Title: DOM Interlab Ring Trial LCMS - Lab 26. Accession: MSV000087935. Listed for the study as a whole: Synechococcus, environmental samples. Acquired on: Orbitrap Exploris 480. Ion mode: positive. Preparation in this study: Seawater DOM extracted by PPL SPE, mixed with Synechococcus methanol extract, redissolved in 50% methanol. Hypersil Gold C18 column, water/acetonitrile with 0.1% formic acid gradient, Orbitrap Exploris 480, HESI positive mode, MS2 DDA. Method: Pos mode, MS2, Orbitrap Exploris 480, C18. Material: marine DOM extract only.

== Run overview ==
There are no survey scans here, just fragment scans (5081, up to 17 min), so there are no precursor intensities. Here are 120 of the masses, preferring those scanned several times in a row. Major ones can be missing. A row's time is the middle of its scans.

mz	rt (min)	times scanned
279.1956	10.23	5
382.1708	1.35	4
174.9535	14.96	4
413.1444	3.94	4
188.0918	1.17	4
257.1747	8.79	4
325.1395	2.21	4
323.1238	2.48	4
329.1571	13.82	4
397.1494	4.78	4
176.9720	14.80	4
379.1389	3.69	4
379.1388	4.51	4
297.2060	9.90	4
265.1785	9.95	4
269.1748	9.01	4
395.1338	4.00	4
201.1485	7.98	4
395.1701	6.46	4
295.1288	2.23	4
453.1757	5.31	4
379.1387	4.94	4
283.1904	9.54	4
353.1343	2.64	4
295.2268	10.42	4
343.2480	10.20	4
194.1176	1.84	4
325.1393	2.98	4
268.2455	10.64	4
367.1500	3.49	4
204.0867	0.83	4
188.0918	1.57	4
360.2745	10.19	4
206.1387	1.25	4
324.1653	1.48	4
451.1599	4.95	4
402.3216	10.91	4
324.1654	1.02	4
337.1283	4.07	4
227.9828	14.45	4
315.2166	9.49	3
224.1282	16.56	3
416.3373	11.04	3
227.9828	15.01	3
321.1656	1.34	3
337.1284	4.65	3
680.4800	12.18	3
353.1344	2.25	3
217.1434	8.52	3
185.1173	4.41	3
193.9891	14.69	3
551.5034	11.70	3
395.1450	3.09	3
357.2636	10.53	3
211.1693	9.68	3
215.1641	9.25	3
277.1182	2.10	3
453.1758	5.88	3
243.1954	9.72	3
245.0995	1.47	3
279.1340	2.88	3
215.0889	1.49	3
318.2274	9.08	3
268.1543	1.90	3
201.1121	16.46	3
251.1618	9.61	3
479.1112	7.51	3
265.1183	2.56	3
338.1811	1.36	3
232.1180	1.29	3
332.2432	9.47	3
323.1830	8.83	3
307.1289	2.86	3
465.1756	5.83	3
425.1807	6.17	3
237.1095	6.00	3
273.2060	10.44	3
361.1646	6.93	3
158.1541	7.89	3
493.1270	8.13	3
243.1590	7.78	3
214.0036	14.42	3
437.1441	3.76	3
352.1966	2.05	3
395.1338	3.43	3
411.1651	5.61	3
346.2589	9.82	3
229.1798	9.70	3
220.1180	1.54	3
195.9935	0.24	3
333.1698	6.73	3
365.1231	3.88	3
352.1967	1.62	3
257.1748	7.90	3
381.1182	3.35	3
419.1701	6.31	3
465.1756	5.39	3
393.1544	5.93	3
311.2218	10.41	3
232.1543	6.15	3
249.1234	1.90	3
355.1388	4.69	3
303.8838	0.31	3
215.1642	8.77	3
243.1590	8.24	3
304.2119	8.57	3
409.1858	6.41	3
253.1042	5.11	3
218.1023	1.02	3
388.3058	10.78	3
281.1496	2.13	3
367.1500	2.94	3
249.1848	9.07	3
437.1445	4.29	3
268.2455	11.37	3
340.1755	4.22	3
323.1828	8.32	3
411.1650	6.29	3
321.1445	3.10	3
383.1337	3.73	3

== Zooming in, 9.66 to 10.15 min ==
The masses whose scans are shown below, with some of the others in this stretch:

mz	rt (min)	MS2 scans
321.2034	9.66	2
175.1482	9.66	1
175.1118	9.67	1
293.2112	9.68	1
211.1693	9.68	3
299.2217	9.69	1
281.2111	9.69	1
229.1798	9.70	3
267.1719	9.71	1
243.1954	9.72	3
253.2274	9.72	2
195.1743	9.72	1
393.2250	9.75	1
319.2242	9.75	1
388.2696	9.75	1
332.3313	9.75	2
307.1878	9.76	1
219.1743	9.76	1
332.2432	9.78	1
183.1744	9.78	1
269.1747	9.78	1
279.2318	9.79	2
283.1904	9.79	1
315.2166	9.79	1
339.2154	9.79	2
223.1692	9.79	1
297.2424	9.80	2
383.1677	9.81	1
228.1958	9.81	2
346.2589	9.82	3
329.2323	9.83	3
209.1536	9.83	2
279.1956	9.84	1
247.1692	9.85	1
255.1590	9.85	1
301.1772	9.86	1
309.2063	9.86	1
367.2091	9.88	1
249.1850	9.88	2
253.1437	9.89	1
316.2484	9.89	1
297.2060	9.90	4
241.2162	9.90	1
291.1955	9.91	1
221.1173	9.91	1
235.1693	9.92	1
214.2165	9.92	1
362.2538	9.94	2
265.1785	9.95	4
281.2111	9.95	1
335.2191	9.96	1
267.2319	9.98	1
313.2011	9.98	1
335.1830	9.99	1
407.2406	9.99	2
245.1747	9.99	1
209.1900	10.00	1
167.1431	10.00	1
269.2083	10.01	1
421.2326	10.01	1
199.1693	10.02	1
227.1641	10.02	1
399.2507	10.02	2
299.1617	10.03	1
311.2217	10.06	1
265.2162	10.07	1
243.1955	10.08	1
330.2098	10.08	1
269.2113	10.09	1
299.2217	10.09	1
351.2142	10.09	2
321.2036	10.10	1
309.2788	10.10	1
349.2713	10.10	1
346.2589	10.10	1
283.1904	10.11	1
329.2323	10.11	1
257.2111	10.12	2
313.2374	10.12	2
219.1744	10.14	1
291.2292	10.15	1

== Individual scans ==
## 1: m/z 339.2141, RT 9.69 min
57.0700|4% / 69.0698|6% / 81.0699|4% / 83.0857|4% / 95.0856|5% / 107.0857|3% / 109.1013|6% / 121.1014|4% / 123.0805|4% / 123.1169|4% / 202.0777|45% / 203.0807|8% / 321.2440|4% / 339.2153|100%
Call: Fragments with one fitting formula: 123.1169 C9H15+, 121.1014 C9H13+, 109.1013 C8H13+, 107.0857 C8H11+, 95.0856 C7H11+, 83.0857 C6H11+, 81.0699 C6H9+, 69.0698 C5H9+, 57.0700 C4H9+.

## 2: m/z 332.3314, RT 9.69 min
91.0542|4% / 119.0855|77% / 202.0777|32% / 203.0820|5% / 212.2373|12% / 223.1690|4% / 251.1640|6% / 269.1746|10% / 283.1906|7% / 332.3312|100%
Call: Composition C23H42N+; not identified further.
Peak assignments:
  332.3312 C23H42N+ precursor
  212.2373 C14H30N+
  119.0855 C9H11+
  91.0542 C7H7+

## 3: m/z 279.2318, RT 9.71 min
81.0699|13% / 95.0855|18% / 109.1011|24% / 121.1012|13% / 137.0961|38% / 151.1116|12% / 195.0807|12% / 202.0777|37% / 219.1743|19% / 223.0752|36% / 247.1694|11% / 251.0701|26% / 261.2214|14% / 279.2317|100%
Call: Composition C18H31O2+; not identified further.
Peak assignments:
  279.2317 C18H31O2+ precursor
  261.2214 C18H29O+ loss of H2O
  219.1743 C15H23O+ loss of C3H8O
  151.1116 C10H15O+
  137.0961 C9H13O+
  121.1012 C9H13+
  109.1011 C8H13+
  95.0855 C7H11+
  81.0699 C6H9+

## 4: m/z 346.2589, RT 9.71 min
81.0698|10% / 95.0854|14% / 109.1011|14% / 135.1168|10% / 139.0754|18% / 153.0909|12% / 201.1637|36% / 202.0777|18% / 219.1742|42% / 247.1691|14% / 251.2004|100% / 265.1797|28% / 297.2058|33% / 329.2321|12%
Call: Composition C18H36NO5+; not identified further.
Peak assignments:
  329.2321 C18H33O5+ loss of NH3
  297.2058 C17H29O4+
  265.1797 C16H25O3+
  251.2004 C16H27O2+
  247.1691 C16H23O2+
  219.1742 C15H23O+
  201.1637 C15H21+
  153.0909 C9H13O2+
  139.0754 C8H11O2+
  135.1168 C10H15+
  109.1011 C8H13+
  95.0854 C7H11+
  81.0698 C6H9+

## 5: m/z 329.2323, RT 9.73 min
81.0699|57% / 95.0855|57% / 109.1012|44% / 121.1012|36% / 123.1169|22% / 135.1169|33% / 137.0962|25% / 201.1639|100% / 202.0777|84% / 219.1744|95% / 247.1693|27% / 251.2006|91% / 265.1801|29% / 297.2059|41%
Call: Ion C18H33O5+, likely [M+H]+ of C18H32O5; structure open.
Peak assignments:
  297.2059 C17H29O4+ loss of CH4O
  265.1801 C16H25O3+
  251.2006 C16H27O2+ loss of C2H6O3
  247.1693 C16H23O2+
  219.1744 C15H23O+
  201.1639 C15H21+
  137.0962 C9H13O+
  135.1169 C10H15+
  123.1169 C9H15+
  121.1012 C9H13+
  109.1012 C8H13+
  95.0855 C7H11+
  81.0699 C6H9+

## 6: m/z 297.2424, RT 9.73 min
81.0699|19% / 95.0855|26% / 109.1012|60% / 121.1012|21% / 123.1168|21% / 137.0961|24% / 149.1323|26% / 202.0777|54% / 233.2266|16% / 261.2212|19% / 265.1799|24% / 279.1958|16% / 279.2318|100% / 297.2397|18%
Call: Ion C18H33O3+, likely [M+H]+ of C18H32O3; structure open.
Peak assignments:
  297.2397 C18H33O3+ precursor
  279.2318 C18H31O2+ loss of H2O
  261.2212 C18H29O+ loss of 2 H2O
  233.2266 C17H29+ loss of CH2O2 + H2O
  149.1323 C11H17+
  137.0961 C9H13O+
  123.1168 C9H15+
  121.1012 C9H13+
  109.1012 C8H13+
  95.0855 C7H11+
  81.0699 C6H9+

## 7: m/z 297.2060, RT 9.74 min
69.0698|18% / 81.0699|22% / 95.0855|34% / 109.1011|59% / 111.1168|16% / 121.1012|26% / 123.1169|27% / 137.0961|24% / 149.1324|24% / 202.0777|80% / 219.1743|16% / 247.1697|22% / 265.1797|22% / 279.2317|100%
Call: Composition C17H29O4+; not identified further.
Peak assignments:
  265.1797 C16H25O3+ loss of CH4O
  247.1697 C16H23O2+
  219.1743 C15H23O+ loss of C2H6O3
  149.1324 C11H17+
  137.0961 C9H13O+
  123.1169 C9H15+
  121.1012 C9H13+
  111.1168 C8H15+
  109.1011 C8H13+
  95.0855 C7H11+
  81.0699 C6H9+
  69.0698 C5H9+

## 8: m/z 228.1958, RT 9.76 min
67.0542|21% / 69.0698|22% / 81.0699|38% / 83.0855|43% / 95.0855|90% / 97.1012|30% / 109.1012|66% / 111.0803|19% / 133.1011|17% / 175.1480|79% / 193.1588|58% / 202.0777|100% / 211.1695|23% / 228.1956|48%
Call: Composition C13H26NO2+; not identified further.
Peak assignments:
  228.1956 C13H26NO2+ precursor
  211.1695 C13H23O2+ loss of NH3
  193.1588 C13H21O+ loss of H2O + NH3
  175.1480 C13H19+ loss of 2 H2O + NH3
  133.1011 C10H13+
  111.0803 C7H11O+
  109.1012 C8H13+
  97.1012 C7H13+
  95.0855 C7H11+
  83.0855 C6H11+
  81.0699 C6H9+
  69.0698 C5H9+
  67.0542 C5H7+

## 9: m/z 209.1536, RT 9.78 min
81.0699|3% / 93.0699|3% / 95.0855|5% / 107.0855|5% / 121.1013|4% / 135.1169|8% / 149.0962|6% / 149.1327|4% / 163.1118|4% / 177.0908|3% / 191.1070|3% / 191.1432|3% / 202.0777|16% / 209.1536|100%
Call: Ion C13H21O2+, likely [M+H]+ of C13H20O2; structure open.
Peak assignments:
  209.1536 C13H21O2+ precursor
  191.1432 C13H19O+ loss of H2O
  163.1118 C11H15O+ loss of C2H6O
  149.1327 C11H17+ loss of C2H4O2
  149.0962 C10H13O+ loss of C3H8O
  135.1169 C10H15+ loss of C3H6O2
  121.1013 C9H13+ loss of C4H8O2
  107.0855 C8H11+
  95.0855 C7H11+
  93.0699 C7H9+
  81.0699 C6H9+

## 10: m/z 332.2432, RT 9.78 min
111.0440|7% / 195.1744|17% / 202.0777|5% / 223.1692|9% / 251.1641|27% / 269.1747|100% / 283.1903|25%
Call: Composition C17H34NO5+; not identified further.
Peak assignments:
  283.1903 C16H27O4+
  269.1747 C15H25O4+
  251.1641 C15H23O3+
  223.1692 C14H23O2+
  195.1744 C13H23O+
  111.0440 C6H7O2+

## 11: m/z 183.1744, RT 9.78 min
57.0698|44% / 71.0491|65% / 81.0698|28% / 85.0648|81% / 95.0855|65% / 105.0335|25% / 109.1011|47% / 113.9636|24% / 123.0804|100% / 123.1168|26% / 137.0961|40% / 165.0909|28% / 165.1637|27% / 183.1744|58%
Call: Ion C12H23O+, likely [M+H]+ of C12H22O; structure open.
Peak assignments:
  183.1744 C12H23O+ precursor
  165.1637 C12H21+ loss of H2O
  123.1168 C9H15+ loss of C3H8O
  109.1011 C8H13+ loss of C4H10O
  95.0855 C7H11+ loss of C5H12O
  85.0648 C5H9O+ loss of C7H14
  81.0698 C6H9+
  71.0491 C4H7O+
  57.0698 C4H9+

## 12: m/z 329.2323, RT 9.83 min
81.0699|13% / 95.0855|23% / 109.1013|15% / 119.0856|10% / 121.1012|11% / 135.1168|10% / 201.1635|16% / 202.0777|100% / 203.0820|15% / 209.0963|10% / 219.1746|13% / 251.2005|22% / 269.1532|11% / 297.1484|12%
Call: Ion C18H33O5+, likely [M+H]+ of C18H32O5; structure open.

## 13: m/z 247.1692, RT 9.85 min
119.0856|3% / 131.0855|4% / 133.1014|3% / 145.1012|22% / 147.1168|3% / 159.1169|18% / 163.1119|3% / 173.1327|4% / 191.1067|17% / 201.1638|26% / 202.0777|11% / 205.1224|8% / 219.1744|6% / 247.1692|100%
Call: Composition C16H23O2+; not identified further.
Peak assignments:
  247.1692 C16H23O2+ precursor
  219.1744 C15H23O+ loss of CO
  205.1224 C13H17O2+ loss of C3H6
  201.1638 C15H21+ loss of CH2O2
  191.1067 C12H15O2+ loss of C4H8
  173.1327 C13H17+ loss of C3H6O2
  163.1119 C11H15O+ loss of C5H8O
  159.1169 C12H15+ loss of C4H8O2
  147.1168 C11H15+
  145.1012 C11H13+
  133.1014 C10H13+
  131.0855 C10H11+
  119.0856 C9H11+

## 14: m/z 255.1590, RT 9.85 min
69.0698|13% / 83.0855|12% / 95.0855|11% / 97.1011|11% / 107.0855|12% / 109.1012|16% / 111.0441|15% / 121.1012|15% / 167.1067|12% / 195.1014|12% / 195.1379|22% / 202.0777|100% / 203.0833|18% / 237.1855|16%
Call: Ion formula probably C14H23O4+. The call may need more than this one scan.
Peak assignments:
  195.1379 C12H19O2+ loss of C2H4O2
  195.1014 C11H15O3+ loss of C3H8O
  167.1067 C10H15O2+ loss of C4H8O2
  121.1012 C9H13+
  111.0441 C6H7O2+
  109.1012 C8H13+
  107.0855 C8H11+
  97.1011 C7H13+
  95.0855 C7H11+
  83.0855 C6H11+
  69.0698 C5H9+

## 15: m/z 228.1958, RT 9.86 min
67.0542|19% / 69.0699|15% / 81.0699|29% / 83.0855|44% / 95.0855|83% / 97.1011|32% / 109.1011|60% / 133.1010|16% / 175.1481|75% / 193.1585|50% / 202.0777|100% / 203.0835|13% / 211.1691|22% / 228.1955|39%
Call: Composition C13H26NO2+; not identified further.
Peak assignments:
  228.1955 C13H26NO2+ precursor
  211.1691 C13H23O2+ loss of NH3
  193.1585 C13H21O+ loss of H2O + NH3
  175.1481 C13H19+ loss of 2 H2O + NH3
  133.1010 C10H13+
  109.1011 C8H13+
  97.1011 C7H13+
  95.0855 C7H11+
  83.0855 C6H11+
  81.0699 C6H9+
  69.0699 C5H9+
  67.0542 C5H7+

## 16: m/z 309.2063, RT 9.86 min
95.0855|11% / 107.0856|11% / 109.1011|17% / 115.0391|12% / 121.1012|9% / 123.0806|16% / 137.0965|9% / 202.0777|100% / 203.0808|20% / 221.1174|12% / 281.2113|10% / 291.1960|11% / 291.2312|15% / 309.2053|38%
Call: Ion C18H29O4+, likely [M+H]+ of C18H28O4; structure open.

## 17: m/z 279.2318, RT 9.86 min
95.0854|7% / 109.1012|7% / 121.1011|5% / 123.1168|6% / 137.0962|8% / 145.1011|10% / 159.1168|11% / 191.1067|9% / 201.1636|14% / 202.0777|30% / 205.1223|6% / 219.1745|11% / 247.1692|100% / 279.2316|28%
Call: Comes out with scan 6, and the two masses fit one molecule, C18H32O3, as [M+H]+ there and [M+H-H2O]+ here. So this ion is probably C18H31O2+.

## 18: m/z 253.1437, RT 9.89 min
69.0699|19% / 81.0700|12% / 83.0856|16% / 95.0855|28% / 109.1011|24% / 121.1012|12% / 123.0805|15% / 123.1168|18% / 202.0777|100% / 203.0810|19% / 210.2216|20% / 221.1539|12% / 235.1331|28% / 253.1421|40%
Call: Ion formula probably C14H21O4+.
Peak assignments:
  253.1421 C14H21O4+ precursor
  235.1331 C14H19O3+ loss of H2O
  123.1168 C9H15+
  121.1012 C9H13+
  109.1011 C8H13+
  95.0855 C7H11+
  83.0856 C6H11+
  81.0700 C6H9+
  69.0699 C5H9+

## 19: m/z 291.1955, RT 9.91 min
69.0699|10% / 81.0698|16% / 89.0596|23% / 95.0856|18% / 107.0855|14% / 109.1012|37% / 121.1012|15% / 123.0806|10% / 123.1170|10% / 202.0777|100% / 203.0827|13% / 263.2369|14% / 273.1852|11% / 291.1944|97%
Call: Appears at about the same time as scan 16, and together they fit one molecule, C18H28O4, as [M+H]+ there and [M+H-H2O]+ here. So this ion is probably C18H27O3+.
Peak assignments:
  291.1944 C18H27O3+ precursor
  273.1852 C18H25O2+ loss of H2O
  123.1170 C9H15+
  121.1012 C9H13+
  109.1012 C8H13+
  107.0855 C8H11+
  95.0856 C7H11+
  81.0698 C6H9+
  69.0699 C5H9+

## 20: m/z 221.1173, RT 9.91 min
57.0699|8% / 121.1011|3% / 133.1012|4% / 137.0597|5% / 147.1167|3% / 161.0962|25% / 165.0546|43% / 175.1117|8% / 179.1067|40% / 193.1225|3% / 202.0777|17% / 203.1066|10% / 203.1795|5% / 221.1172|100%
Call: Composition C13H17O3+; not identified further.
Peak assignments:
  221.1172 C13H17O3+ precursor
  203.1066 C13H15O2+ loss of H2O
  193.1225 C12H17O2+ loss of CO
  179.1067 C11H15O2+ loss of C2H2O
  175.1117 C12H15O+ loss of CH2O2
  165.0546 C9H9O3+ loss of C4H8
  161.0962 C11H13O+ loss of C2H4O2
  147.1167 C11H15+ loss of C2H2O3
  137.0597 C8H9O2+ loss of C5H8O
  133.1012 C10H13+ loss of C3H4O3
  121.1011 C9H13+
  57.0699 C4H9+

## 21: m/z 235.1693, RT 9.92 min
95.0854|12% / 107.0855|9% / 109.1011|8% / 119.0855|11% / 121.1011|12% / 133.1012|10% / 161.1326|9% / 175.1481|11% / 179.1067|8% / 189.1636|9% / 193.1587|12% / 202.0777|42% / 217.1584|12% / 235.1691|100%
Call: Composition C15H23O2+; not identified further.
Peak assignments:
  235.1691 C15H23O2+ precursor
  217.1584 C15H21O+ loss of H2O
  193.1587 C13H21O+ loss of C2H2O
  189.1636 C14H21+ loss of CH2O2
  179.1067 C11H15O2+ loss of C4H8
  175.1481 C13H19+ loss of C2H4O2
  161.1326 C12H17+ loss of C3H6O2
  133.1012 C10H13+
  121.1011 C9H13+
  119.0855 C9H11+
  109.1011 C8H13+
  107.0855 C8H11+
  95.0854 C7H11+

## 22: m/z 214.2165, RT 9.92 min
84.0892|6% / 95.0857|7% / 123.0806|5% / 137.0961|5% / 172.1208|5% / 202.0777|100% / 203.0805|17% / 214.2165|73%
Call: Unassigned.

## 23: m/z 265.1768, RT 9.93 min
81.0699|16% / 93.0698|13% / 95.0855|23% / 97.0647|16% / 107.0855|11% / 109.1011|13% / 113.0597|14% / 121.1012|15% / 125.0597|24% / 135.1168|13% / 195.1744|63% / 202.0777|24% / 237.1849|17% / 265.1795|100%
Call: Fragments with one fitting formula: 113.0597 C6H9O2+, 109.1011 C8H13+, 97.0647 C6H9O+, 95.0855 C7H11+, 81.0699 C6H9+.

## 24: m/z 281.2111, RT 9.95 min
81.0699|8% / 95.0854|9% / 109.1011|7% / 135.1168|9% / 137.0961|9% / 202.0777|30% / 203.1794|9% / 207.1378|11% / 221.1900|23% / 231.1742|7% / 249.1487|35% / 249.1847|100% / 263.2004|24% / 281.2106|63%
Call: Composition C17H29O3+; not identified further.
Peak assignments:
  281.2106 C17H29O3+ precursor
  263.2004 C17H27O2+ loss of H2O
  249.1847 C16H25O2+ loss of CH4O
  231.1742 C16H23O+
  221.1900 C15H25O+ loss of C2H4O2
  207.1378 C13H19O2+ loss of C4H10O
  203.1794 C15H23+ loss of C2H6O3
  137.0961 C9H13O+
  135.1168 C10H15+
  109.1011 C8H13+
  95.0854 C7H11+
  81.0699 C6H9+

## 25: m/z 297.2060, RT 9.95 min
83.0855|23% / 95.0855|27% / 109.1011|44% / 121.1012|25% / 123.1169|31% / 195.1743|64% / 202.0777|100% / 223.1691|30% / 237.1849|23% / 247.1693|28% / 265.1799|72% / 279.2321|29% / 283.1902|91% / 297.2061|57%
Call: Ion formula probably C17H29O4+.
Peak assignments:
  297.2061 C17H29O4+ precursor
  283.1902 C16H27O4+ loss of CH2
  265.1799 C16H25O3+ loss of CH4O
  247.1693 C16H23O2+
  237.1849 C15H25O2+ loss of C2H4O2
  223.1691 C14H23O2+ loss of C3H6O2
  195.1743 C13H23O+
  123.1169 C9H15+
  121.1012 C9H13+
  109.1011 C8H13+
  95.0855 C7H11+
  83.0855 C6H11+

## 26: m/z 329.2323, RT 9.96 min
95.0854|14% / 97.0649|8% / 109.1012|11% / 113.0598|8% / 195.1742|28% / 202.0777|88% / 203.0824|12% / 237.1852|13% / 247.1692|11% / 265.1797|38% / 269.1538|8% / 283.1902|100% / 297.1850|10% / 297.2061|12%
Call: Ion C18H33O5+, likely [M+H]+ of C18H32O5; structure open.
Peak assignments:
  297.2061 C17H29O4+ loss of CH4O
  283.1902 C16H27O4+ loss of C2H6O
  265.1797 C16H25O3+
  247.1692 C16H23O2+
  237.1852 C15H25O2+ loss of C3H8O3
  195.1742 C13H23O+
  113.0598 C6H9O2+
  109.1012 C8H13+
  97.0649 C6H9O+
  95.0854 C7H11+

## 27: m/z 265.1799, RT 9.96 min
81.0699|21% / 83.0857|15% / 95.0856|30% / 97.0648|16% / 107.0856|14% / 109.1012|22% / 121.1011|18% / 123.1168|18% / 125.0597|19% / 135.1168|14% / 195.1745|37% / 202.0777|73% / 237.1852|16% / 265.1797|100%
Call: Composition C16H25O3+; not identified further.
Peak assignments:
  265.1797 C16H25O3+ precursor
  237.1852 C15H25O2+ loss of CO
  195.1745 C13H23O+ loss of C3H2O2
  135.1168 C10H15+
  125.0597 C7H9O2+
  123.1168 C9H15+
  121.1011 C9H13+
  109.1012 C8H13+
  107.0856 C8H11+
  97.0648 C6H9O+
  95.0856 C7H11+
  83.0857 C6H11+
  81.0699 C6H9+

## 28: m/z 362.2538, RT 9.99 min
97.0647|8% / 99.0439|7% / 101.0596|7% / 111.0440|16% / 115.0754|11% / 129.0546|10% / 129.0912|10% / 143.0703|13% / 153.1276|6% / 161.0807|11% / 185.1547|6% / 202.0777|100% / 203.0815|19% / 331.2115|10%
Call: Composition C18H36NO6+; not identified further. A better scan would help confirm this. Some main peaks are unassigned, so the spectrum may be mixed.

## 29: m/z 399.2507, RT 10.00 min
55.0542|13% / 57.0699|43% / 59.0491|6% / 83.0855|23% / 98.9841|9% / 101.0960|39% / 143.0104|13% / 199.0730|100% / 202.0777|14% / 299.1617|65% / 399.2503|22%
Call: Best structure, with high confidence: Tri(butoxyethyl)phosphate, CCCCOCCOP(=O)(OCCOCCCC)OCCOCCCC (C18H39O7P, [M+H]+).
Peak assignments:
  399.2503 C18H40O7P+ precursor
  299.1617 C12H28O6P+ from *OP(=O)(OCCOCCCC)OCCOCCCC
  199.0730 C6H16O5P+
  143.0104 C2H8O5P+
  101.0960 C6H13O+ from *CCOCCCC
  98.9841 H4O4P+
  83.0855 C6H11+
  59.0491 C3H7O+
  57.0699 C4H9+ from *CCCC
  55.0542 C4H7+
Chance of each structure for C18H39O7P [M+H]+:
  Tri(butoxyethyl)phosphate, CCCCOCCOP(=O)(OCCOCCCC)OCCOCCCC, p=0.97
  something else, p=0.03

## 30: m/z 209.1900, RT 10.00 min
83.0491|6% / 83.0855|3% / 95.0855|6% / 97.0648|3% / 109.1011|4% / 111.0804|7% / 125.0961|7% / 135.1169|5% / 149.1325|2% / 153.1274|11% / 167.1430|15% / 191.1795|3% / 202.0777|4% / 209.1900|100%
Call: Composition C14H25O+; not identified further.
Peak assignments:
  209.1900 C14H25O+ precursor
  191.1795 C14H23+ loss of H2O
  167.1430 C11H19O+ loss of C3H6
  153.1274 C10H17O+ loss of C4H8
  149.1325 C11H17+ loss of C3H8O
  135.1169 C10H15+ loss of C4H10O
  125.0961 C8H13O+ loss of C6H12
  111.0804 C7H11O+ loss of C7H14
  109.1011 C8H13+
  97.0648 C6H9O+
  95.0855 C7H11+
  83.0855 C6H11+
  83.0491 C5H7O+

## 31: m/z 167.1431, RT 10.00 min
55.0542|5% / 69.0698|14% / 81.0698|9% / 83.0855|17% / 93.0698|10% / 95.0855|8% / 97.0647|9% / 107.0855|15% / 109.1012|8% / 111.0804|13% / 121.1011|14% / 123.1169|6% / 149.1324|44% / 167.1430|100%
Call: Composition C11H19O+; not identified further.
Peak assignments:
  167.1430 C11H19O+ precursor
  149.1324 C11H17+ loss of H2O
  123.1169 C9H15+ loss of C2H4O
  121.1011 C9H13+ loss of C2H6O
  111.0804 C7H11O+ loss of C4H8
  109.1012 C8H13+ loss of C3H6O
  107.0855 C8H11+ loss of C3H8O
  97.0647 C6H9O+ loss of C5H10
  95.0855 C7H11+ loss of C4H8O
  93.0698 C7H9+ loss of C4H10O
  83.0855 C6H11+ loss of C5H8O
  81.0698 C6H9+ loss of C5H10O
  69.0698 C5H9+ loss of C6H10O
  55.0542 C4H7+

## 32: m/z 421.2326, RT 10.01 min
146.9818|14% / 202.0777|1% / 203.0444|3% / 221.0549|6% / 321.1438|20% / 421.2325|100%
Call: Elutes with scan 29, and together they fit one molecule, C18H39O7P, as [M+H]+ there and [M+Na]+ here. So this ion is probably C18H39NaO7P+.
Peak assignments:
  421.2325 C18H39NaO7P+ precursor
  321.1438 C12H27NaO6P+
  221.0549 C6H15NaO5P+
  203.0444 C6H13NaO4P+
  146.9818 C2H5NaO4P+
Chance of each structure for C18H39O7P [M+Na]+:
  Tri(butoxyethyl)phosphate, CCCCOCCOP(=O)(OCCOCCCC)OCCOCCCC, p=0.17
  something else, p=0.83

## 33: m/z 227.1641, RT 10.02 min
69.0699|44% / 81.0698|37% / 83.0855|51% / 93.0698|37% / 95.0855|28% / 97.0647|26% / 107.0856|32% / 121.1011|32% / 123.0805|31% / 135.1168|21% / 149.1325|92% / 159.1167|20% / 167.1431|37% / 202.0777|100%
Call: Composition C13H23O3+; not identified further. This ion alone may not settle the call.
Peak assignments:
  167.1431 C11H19O+ loss of C2H4O2
  159.1167 C12H15+
  149.1325 C11H17+ loss of C2H6O3
  135.1168 C10H15+ loss of C3H8O3
  121.1011 C9H13+
  107.0856 C8H11+
  97.0647 C6H9O+
  95.0855 C7H11+
  93.0698 C7H9+
  83.0855 C6H11+
  81.0698 C6H9+
  69.0699 C5H9+

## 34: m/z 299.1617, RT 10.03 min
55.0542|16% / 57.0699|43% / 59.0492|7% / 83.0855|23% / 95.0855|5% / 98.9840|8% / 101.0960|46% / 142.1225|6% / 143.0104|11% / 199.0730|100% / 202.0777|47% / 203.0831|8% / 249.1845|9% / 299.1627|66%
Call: Composition C12H28O6P+; not identified further.
Peak assignments:
  299.1627 C12H28O6P+ precursor
  199.0730 C6H16O5P+
  143.0104 C2H8O5P+
  101.0960 C6H13O+
  98.9840 H4O4P+
  95.0855 C7H11+
  83.0855 C6H11+
  59.0492 C3H7O+
  57.0699 C4H9+
  55.0542 C4H7+

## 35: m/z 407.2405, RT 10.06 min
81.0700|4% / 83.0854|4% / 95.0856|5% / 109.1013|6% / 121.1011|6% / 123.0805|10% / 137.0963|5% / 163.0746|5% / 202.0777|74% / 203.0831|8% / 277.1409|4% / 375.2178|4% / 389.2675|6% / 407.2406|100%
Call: Tentative formulas, best first: C21H36NaO6+ 0.08. Fragments with one fitting formula: 137.0963 C9H13O+, 121.1011 C9H13+, 109.1013 C8H13+, 95.0856 C7H11+, 83.0854 C6H11+, 81.0700 C6H9+.

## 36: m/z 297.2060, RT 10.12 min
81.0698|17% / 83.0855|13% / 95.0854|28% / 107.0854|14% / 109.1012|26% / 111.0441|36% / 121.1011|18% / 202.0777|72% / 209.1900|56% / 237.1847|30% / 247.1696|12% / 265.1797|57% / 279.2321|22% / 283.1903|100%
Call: Composition C17H29O4+; not identified further.
Peak assignments:
  283.1903 C16H27O4+ loss of CH2
  265.1797 C16H25O3+ loss of CH4O
  247.1696 C16H23O2+
  237.1847 C15H25O2+ loss of C2H4O2
  209.1900 C14H25O+ loss of C3H4O3
  121.1011 C9H13+
  111.0441 C6H7O2+
  109.1012 C8H13+
  107.0854 C8H11+
  95.0854 C7H11+
  83.0855 C6H11+
  81.0698 C6H9+

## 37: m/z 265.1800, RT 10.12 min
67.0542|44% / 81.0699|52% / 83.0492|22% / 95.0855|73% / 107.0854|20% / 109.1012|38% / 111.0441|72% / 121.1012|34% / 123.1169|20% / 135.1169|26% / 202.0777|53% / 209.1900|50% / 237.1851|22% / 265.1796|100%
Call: Composition C16H25O3+; not identified further.
Peak assignments:
  265.1796 C16H25O3+ precursor
  237.1851 C15H25O2+ loss of CO
  209.1900 C14H25O+ loss of C2O2
  135.1169 C10H15+
  123.1169 C9H15+
  121.1012 C9H13+
  111.0441 C6H7O2+
  109.1012 C8H13+
  107.0854 C8H11+
  95.0855 C7H11+
  83.0492 C5H7O+
  81.0699 C6H9+
  67.0542 C5H7+

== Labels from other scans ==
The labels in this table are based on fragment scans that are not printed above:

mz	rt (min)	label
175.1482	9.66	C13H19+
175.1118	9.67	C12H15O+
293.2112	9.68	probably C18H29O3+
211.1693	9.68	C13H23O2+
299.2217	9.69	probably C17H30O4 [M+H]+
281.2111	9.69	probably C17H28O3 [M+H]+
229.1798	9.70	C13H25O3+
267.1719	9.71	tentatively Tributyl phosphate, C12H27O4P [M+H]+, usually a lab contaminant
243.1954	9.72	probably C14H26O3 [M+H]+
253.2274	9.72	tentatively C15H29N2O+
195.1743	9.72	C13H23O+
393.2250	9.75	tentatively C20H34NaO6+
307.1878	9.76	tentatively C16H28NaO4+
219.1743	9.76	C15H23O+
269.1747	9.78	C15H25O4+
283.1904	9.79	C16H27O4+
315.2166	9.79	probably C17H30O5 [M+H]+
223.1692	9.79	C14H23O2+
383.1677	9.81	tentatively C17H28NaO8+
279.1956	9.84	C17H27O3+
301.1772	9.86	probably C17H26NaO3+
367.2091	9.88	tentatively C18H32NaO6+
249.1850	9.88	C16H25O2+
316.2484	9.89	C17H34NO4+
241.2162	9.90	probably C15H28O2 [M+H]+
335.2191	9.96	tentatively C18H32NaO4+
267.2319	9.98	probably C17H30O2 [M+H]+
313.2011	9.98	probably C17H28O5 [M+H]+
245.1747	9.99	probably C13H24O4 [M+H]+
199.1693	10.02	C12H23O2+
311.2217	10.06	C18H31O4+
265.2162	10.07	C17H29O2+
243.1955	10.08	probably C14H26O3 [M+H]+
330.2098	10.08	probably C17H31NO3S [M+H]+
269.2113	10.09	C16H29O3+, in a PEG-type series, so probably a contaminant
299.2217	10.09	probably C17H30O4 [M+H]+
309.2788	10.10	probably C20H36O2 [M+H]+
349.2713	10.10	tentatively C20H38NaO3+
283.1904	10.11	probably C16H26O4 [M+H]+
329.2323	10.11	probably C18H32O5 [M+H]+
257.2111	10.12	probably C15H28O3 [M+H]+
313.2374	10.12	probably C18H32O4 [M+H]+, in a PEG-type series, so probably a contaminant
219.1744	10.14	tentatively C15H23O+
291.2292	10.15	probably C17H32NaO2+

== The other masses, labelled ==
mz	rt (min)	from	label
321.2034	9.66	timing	probably [M+Na]+ of the molecule that gives 299.2217 (C17H30O4)
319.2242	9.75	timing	probably [M+Na]+ of the molecule that gives 297.2424 (C18H32O3)
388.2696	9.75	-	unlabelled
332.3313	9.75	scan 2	C23H42N+
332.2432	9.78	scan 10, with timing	probably [M+NH4]+ of the molecule that gives 315.2166 (C17H30O5)
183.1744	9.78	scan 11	probably C12H22O [M+H]+
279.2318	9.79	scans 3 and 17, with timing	probably [M+H-H2O]+ of the molecule that gives 297.2424 (C18H32O3)
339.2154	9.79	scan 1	unlabelled
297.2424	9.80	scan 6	probably C18H32O3 [M+H]+
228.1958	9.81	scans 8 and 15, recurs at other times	C13H26NO2+ (perhaps background, or a peak's tail)
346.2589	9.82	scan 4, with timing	probably [M+NH4]+ of the molecule that gives 329.2323 (C18H32O5)
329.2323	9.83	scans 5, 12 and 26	probably C18H32O5 [M+H]+
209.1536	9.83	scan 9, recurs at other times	probably C13H20O2 [M+H]+ (perhaps background, or a peak's tail)
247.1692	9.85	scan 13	C16H23O2+
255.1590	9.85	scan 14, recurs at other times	tentatively C14H23O4+ (perhaps background, or a peak's tail)
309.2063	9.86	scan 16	probably C18H28O4 [M+H]+
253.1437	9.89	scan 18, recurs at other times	tentatively C14H21O4+ (perhaps background, or a peak's tail)
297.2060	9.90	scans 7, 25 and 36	C17H29O4+
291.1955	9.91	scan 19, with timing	probably [M+H-H2O]+ of the molecule that gives 309.2063 (C18H28O4)
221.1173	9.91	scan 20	C13H17O3+
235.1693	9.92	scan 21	C15H23O2+
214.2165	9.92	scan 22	unlabelled
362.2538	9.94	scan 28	probably C18H36NO6+ (the spectrum may be mixed)
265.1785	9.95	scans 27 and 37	C16H25O3+
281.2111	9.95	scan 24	C17H29O3+
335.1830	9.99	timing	probably [M+Na]+ of the molecule that gives 313.2011 (C17H28O5)
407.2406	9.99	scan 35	unlabelled
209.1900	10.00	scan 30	C14H25O+
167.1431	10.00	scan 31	C11H19O+
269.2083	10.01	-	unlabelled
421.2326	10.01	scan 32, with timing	probably [M+Na]+ of the molecule that gives 399.2507 (Tri(butoxyethyl)phosphate), usually a lab contaminant
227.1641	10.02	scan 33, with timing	probably [M+H-H2O]+ of the molecule that gives 245.1747 (C13H24O4)
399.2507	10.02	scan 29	Tri(butoxyethyl)phosphate, C18H39O7P [M+H]+, usually a lab contaminant
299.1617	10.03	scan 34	C12H28O6P+
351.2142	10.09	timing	probably [M+Na]+ of the molecule that gives 329.2323 (C18H32O5)
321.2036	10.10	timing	probably [M+Na]+ of the molecule that gives 299.2217 (C17H30O4)
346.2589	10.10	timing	probably [M+NH4]+ of the molecule that gives 329.2323 (C18H32O5)

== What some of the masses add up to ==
- At 9.69 min, 2 masses probably come from one molecule, C17H30O4: 299.2217 [M+H]+ and 321.2034 [M+Na]+.
- At 9.79 min, 2 masses probably come from one molecule, C17H30O5: 315.2166 [M+H]+ and 332.2432 [M+NH4]+.
- At 9.80 min, 3 masses probably come from one molecule, C18H32O3: 297.2424 [M+H]+, 319.2242 [M+Na]+ and 279.2318 [M+H-H2O]+.
- At 9.83 min, 2 masses probably come from one molecule, C18H32O5: 329.2323 [M+H]+ and 346.2589 [M+NH4]+.
- At 9.86 min, 2 masses probably come from one molecule, C18H28O4: 309.2063 [M+H]+ and 291.1955 [M+H-H2O]+.
- At 9.98 min, 2 masses probably come from one molecule, C17H28O5: 313.2011 [M+H]+ and 335.1830 [M+Na]+.
- At 9.99 min, 2 masses probably come from one molecule, C13H24O4: 245.1747 [M+H]+ and 227.1641 [M+H-H2O]+.
- At 10.02 min, 2 masses probably come from one molecule, Tri(butoxyethyl)phosphate (C18H39O7P), usually a lab contaminant: 399.2507 [M+H]+ and 421.2326 [M+Na]+.
- At 10.09 min, 2 masses probably come from one molecule, C17H30O4: 299.2217 [M+H]+ and 321.2036 [M+Na]+.
- At 10.11 min, 3 masses probably come from one molecule, C18H32O5: 329.2323 [M+H]+, 351.2142 [M+Na]+ and 346.2589 [M+NH4]+.